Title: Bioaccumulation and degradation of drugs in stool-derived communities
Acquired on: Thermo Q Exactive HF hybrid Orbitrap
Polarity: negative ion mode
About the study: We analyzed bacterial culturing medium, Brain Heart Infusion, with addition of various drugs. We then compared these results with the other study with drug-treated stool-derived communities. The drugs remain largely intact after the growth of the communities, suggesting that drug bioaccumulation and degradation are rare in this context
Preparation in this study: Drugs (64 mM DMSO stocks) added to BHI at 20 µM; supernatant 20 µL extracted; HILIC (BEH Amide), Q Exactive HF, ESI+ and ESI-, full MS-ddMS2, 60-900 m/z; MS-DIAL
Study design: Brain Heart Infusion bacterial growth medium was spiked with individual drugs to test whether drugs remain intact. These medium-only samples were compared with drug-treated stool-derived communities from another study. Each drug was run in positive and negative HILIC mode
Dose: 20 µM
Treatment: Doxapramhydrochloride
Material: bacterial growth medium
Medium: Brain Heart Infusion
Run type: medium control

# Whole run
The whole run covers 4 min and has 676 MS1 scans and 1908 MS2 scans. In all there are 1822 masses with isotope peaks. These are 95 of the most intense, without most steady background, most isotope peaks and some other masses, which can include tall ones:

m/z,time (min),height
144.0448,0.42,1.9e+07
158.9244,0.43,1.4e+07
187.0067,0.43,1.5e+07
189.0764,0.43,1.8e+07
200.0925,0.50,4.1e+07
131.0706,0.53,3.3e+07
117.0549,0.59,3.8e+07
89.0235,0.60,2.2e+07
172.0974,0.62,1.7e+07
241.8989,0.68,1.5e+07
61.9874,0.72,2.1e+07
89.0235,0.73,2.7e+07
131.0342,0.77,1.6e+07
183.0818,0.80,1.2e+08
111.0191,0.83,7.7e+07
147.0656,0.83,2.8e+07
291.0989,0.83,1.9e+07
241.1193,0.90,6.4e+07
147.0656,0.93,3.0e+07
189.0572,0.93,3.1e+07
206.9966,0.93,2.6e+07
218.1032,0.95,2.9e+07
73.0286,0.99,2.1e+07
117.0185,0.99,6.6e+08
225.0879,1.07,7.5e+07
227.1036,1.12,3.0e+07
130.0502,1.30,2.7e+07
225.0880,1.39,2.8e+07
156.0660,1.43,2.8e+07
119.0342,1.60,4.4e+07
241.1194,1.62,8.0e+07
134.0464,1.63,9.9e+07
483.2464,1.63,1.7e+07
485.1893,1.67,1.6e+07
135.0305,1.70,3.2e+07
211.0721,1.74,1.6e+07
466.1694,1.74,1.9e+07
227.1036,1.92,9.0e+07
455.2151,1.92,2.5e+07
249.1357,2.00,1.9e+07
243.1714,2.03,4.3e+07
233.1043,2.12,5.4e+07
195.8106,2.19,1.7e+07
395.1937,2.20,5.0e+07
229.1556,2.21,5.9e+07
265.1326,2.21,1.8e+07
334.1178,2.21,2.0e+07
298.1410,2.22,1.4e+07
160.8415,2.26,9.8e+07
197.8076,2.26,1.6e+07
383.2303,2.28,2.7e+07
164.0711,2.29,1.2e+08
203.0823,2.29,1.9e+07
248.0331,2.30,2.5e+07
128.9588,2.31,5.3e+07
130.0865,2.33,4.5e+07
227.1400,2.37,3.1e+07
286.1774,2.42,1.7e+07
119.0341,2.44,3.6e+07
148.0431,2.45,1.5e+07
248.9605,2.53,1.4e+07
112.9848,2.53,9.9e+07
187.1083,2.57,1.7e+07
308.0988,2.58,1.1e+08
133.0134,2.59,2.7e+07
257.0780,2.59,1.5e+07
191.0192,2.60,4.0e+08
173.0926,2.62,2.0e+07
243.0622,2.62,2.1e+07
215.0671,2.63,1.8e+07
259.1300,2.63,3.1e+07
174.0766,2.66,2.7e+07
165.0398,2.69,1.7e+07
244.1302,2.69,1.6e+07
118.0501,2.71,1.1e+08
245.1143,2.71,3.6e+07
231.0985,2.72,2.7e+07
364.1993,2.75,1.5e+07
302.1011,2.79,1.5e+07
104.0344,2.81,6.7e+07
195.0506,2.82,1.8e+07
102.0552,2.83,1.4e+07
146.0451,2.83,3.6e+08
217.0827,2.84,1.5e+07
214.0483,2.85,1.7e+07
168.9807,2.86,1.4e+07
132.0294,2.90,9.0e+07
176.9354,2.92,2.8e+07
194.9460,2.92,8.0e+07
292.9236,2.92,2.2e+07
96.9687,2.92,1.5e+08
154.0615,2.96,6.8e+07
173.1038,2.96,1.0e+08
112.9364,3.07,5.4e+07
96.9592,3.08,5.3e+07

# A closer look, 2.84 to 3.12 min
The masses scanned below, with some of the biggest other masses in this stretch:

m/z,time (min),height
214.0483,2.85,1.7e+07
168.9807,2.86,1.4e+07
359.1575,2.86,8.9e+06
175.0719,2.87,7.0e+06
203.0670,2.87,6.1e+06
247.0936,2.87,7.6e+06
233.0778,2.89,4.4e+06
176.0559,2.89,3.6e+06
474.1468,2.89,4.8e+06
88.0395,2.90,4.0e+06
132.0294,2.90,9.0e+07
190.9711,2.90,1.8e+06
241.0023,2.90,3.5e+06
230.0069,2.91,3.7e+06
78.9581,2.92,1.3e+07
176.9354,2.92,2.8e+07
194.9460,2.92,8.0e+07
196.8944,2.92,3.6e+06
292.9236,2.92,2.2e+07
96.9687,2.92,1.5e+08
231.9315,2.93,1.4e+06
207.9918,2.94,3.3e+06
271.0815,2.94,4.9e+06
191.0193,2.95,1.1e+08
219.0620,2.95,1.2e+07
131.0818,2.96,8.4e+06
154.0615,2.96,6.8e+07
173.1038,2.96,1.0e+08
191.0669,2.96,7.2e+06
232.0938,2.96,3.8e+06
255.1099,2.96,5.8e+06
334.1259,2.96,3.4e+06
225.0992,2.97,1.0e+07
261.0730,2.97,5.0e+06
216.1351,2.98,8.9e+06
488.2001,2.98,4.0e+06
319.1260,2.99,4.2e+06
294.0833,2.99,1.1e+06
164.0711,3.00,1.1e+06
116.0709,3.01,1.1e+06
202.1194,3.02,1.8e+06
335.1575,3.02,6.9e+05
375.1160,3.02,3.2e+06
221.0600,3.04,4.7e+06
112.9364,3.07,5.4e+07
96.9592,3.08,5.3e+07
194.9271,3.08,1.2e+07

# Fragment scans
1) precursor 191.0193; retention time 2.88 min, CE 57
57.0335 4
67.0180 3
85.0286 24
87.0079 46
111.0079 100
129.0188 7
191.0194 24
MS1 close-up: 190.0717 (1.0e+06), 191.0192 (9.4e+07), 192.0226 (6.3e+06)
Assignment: C6H8O7, seen as [M-H]-. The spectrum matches Citric acid, C(=O)(O)CC(O)(CC(=O)O)C(=O)O (MSI level 2). Compound class: Carboxylic acids and derivatives.
Peaks: m/z 57.0335 C3H5O-; m/z 67.0180 C4H3O-; m/z 85.0286 C4H5O2-; m/z 87.0079 C3H3O3-; m/z 111.0079 C5H3O3-; m/z 129.0188 C5H5O4-; m/z 191.0194 C6H7O7- precursor

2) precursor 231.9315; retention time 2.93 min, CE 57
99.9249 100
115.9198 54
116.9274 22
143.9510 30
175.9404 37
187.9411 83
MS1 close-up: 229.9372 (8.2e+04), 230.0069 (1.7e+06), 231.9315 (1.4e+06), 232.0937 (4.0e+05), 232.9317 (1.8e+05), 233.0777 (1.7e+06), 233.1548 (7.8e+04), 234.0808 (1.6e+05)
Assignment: Likely inorganic or metal-containing ion. (p = 0.80)

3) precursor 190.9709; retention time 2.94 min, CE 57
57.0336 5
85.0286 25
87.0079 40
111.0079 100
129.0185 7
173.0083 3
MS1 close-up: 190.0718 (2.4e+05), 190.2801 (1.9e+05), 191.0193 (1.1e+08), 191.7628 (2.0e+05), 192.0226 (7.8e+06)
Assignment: No annotation. The spectrum may be mixed.

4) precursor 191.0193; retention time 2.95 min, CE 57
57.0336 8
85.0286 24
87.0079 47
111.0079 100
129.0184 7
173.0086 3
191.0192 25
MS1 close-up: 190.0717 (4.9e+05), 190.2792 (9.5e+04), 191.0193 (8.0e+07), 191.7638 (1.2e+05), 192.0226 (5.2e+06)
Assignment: Citric acid, C6H8O7, [M-H]-, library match (level 2). SMILES O=C(O)CC(O)(CC(=O)O)C(=O)O. Compound class: Carboxylic acids and derivatives.
Peaks: m/z 57.0336 C3H5O-; m/z 85.0286 C4H5O2-; m/z 87.0079 C3H3O3-; m/z 111.0079 C5H3O3-; m/z 129.0184 C5H5O4-; m/z 173.0086 C6H5O6-; m/z 191.0192 C6H7O7- precursor

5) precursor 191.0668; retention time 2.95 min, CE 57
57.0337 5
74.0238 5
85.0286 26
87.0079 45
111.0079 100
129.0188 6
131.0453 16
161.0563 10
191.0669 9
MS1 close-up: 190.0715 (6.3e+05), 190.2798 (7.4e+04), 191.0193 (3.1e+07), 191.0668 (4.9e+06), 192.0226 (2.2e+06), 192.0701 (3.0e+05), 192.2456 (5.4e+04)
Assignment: Tentative composition C6H11N2O5-. (p = 0.80) The spectrum may be mixed.
Peaks: m/z 57.0337 C3H5O-; m/z 74.0238 C2H4NO2-; m/z 85.0286 C4H5O2-; m/z 87.0079 C3H3O3-; m/z 111.0079 C5H3O3-; m/z 129.0188 C5H5O4-; m/z 131.0453 C4H7N2O3-; m/z 161.0563 C5H9N2O4-; m/z 191.0669 C6H11N2O5- precursor

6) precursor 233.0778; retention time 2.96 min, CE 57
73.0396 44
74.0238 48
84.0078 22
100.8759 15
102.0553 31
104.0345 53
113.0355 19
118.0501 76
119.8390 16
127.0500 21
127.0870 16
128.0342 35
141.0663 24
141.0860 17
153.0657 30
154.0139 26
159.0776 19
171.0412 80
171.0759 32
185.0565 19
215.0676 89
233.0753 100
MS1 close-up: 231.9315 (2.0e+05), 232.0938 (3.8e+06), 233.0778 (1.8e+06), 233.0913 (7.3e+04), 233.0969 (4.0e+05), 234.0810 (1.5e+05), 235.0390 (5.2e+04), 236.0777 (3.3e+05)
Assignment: C8H13N2O6-; most likely C8H14N2O6 as [M-H]-. No structure assigned. (p = 0.97). Likely class: Carboxylic acids and derivatives.
Possible structures for C8H14N2O6 [M-H]- (probability): aspartylthreonine, CC(O)C(NC(=O)C(N)CC(=O)O)C(=O)O 35%; H-glu-ser-oh, NC(CCC(=O)O)C(=O)NC(CO)C(=O)O 4%; beta-aspartyl-threonine, CC(O)C(NC(=O)CC(N)C(=O)O)C(=O)O 3%; something else 58%
Peaks: m/z 73.0396 C2H5N2O-; m/z 74.0238 C2H4NO2-; m/z 84.0078 C3H2NO2-; m/z 102.0553 C4H8NO2-; m/z 104.0345 C3H6NO3-; m/z 113.0355 C4H5N2O2-; m/z 118.0501 C4H8NO3-; m/z 127.0500 C5H7N2O2-; m/z 127.0870 C6H11N2O-; m/z 128.0342 C5H6NO3-; m/z 141.0663 C6H9N2O2-; m/z 153.0657 C7H9N2O2-; m/z 154.0139 C6H4NO4-; m/z 159.0776 C6H11N2O3-; m/z 171.0412 C6H7N2O4-; m/z 171.0759 C7H11N2O3-; m/z 185.0565 C7H9N2O4-; m/z 215.0676 C8H11N2O5-; m/z 233.0753 C8H13N2O6- precursor

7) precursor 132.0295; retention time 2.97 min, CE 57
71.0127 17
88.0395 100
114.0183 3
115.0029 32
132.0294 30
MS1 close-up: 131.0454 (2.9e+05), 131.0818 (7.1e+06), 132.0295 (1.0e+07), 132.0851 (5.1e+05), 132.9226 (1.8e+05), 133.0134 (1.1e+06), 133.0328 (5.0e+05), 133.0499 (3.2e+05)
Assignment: The ion is C4H6NO4-. (p = 0.92). Likely class: Carboxylic acids and derivatives. May be an in-source fragment.
Peaks: m/z 71.0127 C3H3O2-; m/z 88.0395 C3H6NO2-; m/z 115.0029 C4H3O4-; m/z 132.0294 C4H6NO4- precursor

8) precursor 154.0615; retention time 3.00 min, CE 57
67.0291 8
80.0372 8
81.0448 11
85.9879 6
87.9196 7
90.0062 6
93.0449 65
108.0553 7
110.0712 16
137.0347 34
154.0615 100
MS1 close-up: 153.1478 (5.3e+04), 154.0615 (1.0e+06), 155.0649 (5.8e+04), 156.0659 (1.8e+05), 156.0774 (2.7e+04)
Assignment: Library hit: histidine; C6H9N3O2; [M-H]-; c1nc[nH]c1CC(N)C(=O)O. Compound class: Organic acids and derivatives / Carboxylic acids and derivatives.
Peaks: m/z 81.0448 C4H5N2- from *Cc1cnc[nH]1; m/z 93.0449 C5H5N2-; m/z 110.0712 C5H8N3-; m/z 137.0347 C6H5N2O2-; m/z 154.0615 C6H8N3O2- precursor

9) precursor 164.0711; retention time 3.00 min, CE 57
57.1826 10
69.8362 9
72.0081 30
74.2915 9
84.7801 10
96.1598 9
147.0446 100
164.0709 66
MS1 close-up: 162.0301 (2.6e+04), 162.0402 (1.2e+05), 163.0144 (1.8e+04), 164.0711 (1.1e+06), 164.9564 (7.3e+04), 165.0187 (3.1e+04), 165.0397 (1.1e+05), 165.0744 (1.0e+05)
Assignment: [M-H]- of C9H11NO2: Phenylalanine, NC(Cc1ccccc1)C(=O)O. (p = 0.97). Likely class: Carboxylic acids and derivatives.
Possible structures for C9H11NO2 [M-H]- (probability): Phenylalanine, NC(Cc1ccccc1)C(=O)O 97%; something else 3%
Peaks: m/z 72.0081 C2H2NO2-; m/z 147.0446 C9H7O2-; m/z 164.0709 C9H10NO2- precursor

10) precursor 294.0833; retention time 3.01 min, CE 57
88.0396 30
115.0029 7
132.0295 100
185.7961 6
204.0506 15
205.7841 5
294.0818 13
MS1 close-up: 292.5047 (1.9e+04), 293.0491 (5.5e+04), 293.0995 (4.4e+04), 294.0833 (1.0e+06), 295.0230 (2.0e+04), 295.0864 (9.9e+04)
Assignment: Tentatively O=C(O)CC(NCC(=O)C(O)C(O)C(O)CO)C(=O)O (C10H17NO9, [M-H]-). (p = 0.52). Likely class: Carboxylic acids and derivatives.
Possible structures for C10H17NO9 [M-H]- (probability): O=C(O)CC(NCC(=O)C(O)C(O)C(O)CO)C(=O)O 52%; O=C(O)CC(NCC1(O)OC(CO)C(O)C1O)C(=O)O 4%; something else 44%
Peaks: m/z 88.0396 C3H6NO2-; m/z 115.0029 C4H3O4-; m/z 132.0295 C4H6NO4-; m/z 204.0506 C7H10NO6-; m/z 294.0818 C10H16NO9- precursor

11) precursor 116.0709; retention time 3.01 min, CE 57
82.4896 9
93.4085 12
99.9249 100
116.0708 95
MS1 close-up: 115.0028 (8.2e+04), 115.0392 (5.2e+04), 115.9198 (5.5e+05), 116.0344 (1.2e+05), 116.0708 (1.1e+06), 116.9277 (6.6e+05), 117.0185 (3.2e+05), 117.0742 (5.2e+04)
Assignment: Tentative composition C5H10NO2-. A better scan would help confirm this.

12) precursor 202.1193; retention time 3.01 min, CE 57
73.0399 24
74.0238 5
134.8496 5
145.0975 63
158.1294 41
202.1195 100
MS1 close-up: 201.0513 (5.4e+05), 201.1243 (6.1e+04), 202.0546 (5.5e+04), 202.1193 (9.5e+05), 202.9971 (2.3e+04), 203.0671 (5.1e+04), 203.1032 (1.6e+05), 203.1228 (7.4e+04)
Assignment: Likely GK dipeptide, NCCCCC(NC(=O)CN)C(=O)O or a close isomer (C8H17N3O3, [M-H]-). (p = 0.72). Likely class: Carboxylic acids and derivatives.
Peaks: m/z 73.0399 C2H5N2O-; m/z 74.0238 C2H4NO2-; m/z 145.0975 C6H13N2O2-; m/z 158.1294 C7H16N3O-; m/z 202.1195 C8H16N3O3- precursor

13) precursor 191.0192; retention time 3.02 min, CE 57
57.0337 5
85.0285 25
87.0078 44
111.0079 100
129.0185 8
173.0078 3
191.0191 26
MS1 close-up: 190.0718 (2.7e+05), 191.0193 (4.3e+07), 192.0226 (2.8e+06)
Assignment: [M-H]-, C6H8O7, O=C(O)CC(O)(CC(=O)O)C(=O)O, Citric acid [level 2]. Belongs to Organic acids and derivatives > Carboxylic acids and derivatives.
Peaks: m/z 57.0337 C3H5O-; m/z 85.0285 C4H5O2-; m/z 87.0078 C3H3O3-; m/z 111.0079 C5H3O3-; m/z 129.0185 C5H5O4-; m/z 173.0078 C6H5O6-; m/z 191.0191 C6H7O7- precursor

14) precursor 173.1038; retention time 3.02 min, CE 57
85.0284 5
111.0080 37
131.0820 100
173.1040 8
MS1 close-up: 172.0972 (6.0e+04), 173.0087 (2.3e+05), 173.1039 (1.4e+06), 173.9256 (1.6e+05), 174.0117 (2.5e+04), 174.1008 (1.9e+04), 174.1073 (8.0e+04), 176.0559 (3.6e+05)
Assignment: Tentatively Arginine, NC(N)=NCCCC(N)C(=O)O (C6H14N4O2, [M-H]-). (p = 0.66). Likely class: Carboxylic acids and derivatives.
Possible structures for C6H14N4O2 [M-H]- (probability): Arginine, NC(N)=NCCCC(N)C(=O)O 66%; something else 34%
Peaks: m/z 85.0284 C4H5O2-; m/z 131.0820 C5H11N2O2-; m/z 173.1040 C6H13N4O2- precursor

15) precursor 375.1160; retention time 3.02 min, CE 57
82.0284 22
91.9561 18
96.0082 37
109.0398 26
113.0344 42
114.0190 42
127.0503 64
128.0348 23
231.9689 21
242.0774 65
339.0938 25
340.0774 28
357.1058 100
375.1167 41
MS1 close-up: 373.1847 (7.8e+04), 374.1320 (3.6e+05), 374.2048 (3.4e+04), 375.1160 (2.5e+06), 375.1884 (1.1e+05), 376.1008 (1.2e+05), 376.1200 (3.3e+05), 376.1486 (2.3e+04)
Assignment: Likely Asp-Glu-Asn, NC(=O)CC(NC(=O)C(CCC(=O)O)NC(=O)C(N)CC(=O)O)C(=O)O or a close isomer (C13H20N4O9, [M-H]-). (p = 0.73). Likely class: Polypeptides.
Peaks: m/z 82.0284 C4H4NO-; m/z 96.0082 C4H2NO2-; m/z 109.0398 C5H5N2O-; m/z 113.0344 C4H5N2O2-; m/z 114.0190 C4H4NO3-; m/z 127.0503 C5H7N2O2-; m/z 128.0348 C5H6NO3-; m/z 242.0774 C9H12N3O5-; m/z 339.0938 C13H15N4O7-; m/z 340.0774 C13H14N3O8-; m/z 357.1058 C13H17N4O8-; m/z 375.1167 C13H19N4O9- precursor

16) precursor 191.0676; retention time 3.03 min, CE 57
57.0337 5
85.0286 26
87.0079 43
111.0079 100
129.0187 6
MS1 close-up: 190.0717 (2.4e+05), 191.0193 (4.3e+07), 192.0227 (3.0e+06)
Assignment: Tentative composition C6H11N2O5-. (p = 0.80) The spectrum may be mixed.
Peaks: m/z 57.0337 C3H5O-; m/z 85.0286 C4H5O2-; m/z 87.0079 C3H3O3-; m/z 111.0079 C5H3O3-; m/z 129.0187 C5H5O4-

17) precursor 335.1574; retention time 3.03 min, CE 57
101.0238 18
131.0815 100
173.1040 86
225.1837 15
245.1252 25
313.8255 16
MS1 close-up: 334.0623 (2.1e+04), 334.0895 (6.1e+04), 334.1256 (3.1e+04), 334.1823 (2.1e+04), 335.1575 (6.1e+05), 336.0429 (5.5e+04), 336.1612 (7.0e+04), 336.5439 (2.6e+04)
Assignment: Tentative composition C12H23N4O7-. (p = 0.54). Likely class: Carboxylic acids and derivatives.
Possible structures for C12H24N4O7 [M-H]- (probability): NC(N)=NCCCC(NCC(=O)C(O)C(O)C(O)CO)C(=O)O 20%; NC(N)=NCCCC(N)C(=O)OCC(=O)C(O)C(O)C(O)CO 3%; something else 77%
Peaks: m/z 101.0238 C4H5O3-; m/z 131.0815 C5H11N2O2-; m/z 173.1040 C6H13N4O2-

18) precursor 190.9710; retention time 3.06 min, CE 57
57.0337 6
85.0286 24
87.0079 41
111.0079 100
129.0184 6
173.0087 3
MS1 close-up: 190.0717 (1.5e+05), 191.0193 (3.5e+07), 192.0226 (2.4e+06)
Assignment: No annotation. The spectrum may be mixed.

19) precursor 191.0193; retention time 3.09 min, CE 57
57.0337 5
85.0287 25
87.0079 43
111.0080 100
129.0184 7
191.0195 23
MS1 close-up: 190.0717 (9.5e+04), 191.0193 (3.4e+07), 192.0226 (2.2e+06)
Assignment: C6H8O7, seen as [M-H]-. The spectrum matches Citric acid, O=C(O)CC(O)(CC(=O)O)C(=O)O (MSI level 2). Belongs to Carboxylic acids and derivatives.
Peaks: m/z 57.0337 C3H5O-; m/z 85.0287 C4H5O2-; m/z 87.0079 C3H3O3-; m/z 111.0080 C5H3O3-; m/z 129.0184 C5H5O4-; m/z 191.0195 C6H7O7- precursor

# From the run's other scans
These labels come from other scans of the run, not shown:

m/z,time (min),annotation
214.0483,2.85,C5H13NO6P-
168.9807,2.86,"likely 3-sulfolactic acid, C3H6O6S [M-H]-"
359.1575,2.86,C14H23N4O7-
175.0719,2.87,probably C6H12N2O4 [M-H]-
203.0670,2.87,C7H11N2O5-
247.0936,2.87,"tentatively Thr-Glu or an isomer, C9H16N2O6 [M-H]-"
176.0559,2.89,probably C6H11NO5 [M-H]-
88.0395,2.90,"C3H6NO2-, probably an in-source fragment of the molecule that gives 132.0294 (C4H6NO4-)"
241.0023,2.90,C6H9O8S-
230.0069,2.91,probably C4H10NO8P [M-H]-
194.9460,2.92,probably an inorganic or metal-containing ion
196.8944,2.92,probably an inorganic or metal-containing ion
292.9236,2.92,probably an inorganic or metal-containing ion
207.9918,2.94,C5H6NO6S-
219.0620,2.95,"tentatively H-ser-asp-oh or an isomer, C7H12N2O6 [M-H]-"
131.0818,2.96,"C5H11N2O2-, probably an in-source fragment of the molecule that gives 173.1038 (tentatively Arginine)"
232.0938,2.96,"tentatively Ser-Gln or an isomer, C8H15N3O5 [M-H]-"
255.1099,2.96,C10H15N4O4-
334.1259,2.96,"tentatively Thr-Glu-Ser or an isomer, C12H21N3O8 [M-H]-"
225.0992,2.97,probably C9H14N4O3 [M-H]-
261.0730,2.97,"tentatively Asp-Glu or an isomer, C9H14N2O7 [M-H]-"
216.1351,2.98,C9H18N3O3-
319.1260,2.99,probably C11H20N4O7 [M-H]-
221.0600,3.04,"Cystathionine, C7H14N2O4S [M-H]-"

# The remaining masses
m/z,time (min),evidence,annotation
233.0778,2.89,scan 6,probably C8H14N2O6 [M-H]-
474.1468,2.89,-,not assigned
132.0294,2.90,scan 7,C4H6NO4-
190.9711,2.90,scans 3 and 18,not assigned
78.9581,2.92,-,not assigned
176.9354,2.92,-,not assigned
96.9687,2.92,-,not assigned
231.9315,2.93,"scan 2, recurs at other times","probably an inorganic or metal-containing ion (perhaps background, or a peak's tail)"
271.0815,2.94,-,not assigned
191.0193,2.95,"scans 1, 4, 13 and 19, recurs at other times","putatively Citric acid, C6H8O7 [M-H]- (perhaps background, or a peak's tail)"
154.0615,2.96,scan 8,"putatively histidine, C6H9N3O2 [M-H]-"
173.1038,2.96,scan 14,"tentatively Arginine, C6H14N4O2 [M-H]-"
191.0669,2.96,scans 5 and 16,tentatively C6H11N2O5- (the spectrum may be mixed)
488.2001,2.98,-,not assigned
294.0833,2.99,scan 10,"tentatively O=C(O)CC(NCC(=O)C(O)C(O)C(O)CO)C(=O)O, C10H17NO9 [M-H]-"
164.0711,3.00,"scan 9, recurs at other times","Phenylalanine, C9H11NO2 [M-H]- (perhaps background, or a peak's tail)"
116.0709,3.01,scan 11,tentatively C5H10NO2-
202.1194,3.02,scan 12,"likely GK dipeptide or an isomer, C8H17N3O3 [M-H]-"
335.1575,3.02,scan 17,tentatively C12H23N4O7-
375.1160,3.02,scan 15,"likely Asp-Glu-Asn or an isomer, C13H20N4O9 [M-H]-"
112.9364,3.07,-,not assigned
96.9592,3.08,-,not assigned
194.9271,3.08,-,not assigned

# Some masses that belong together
- At 2.96 min, 2 masses probably come from one molecule, tentatively Arginine (C6H14N4O2): 173.1038 [M-H]- and 131.0818 fragment.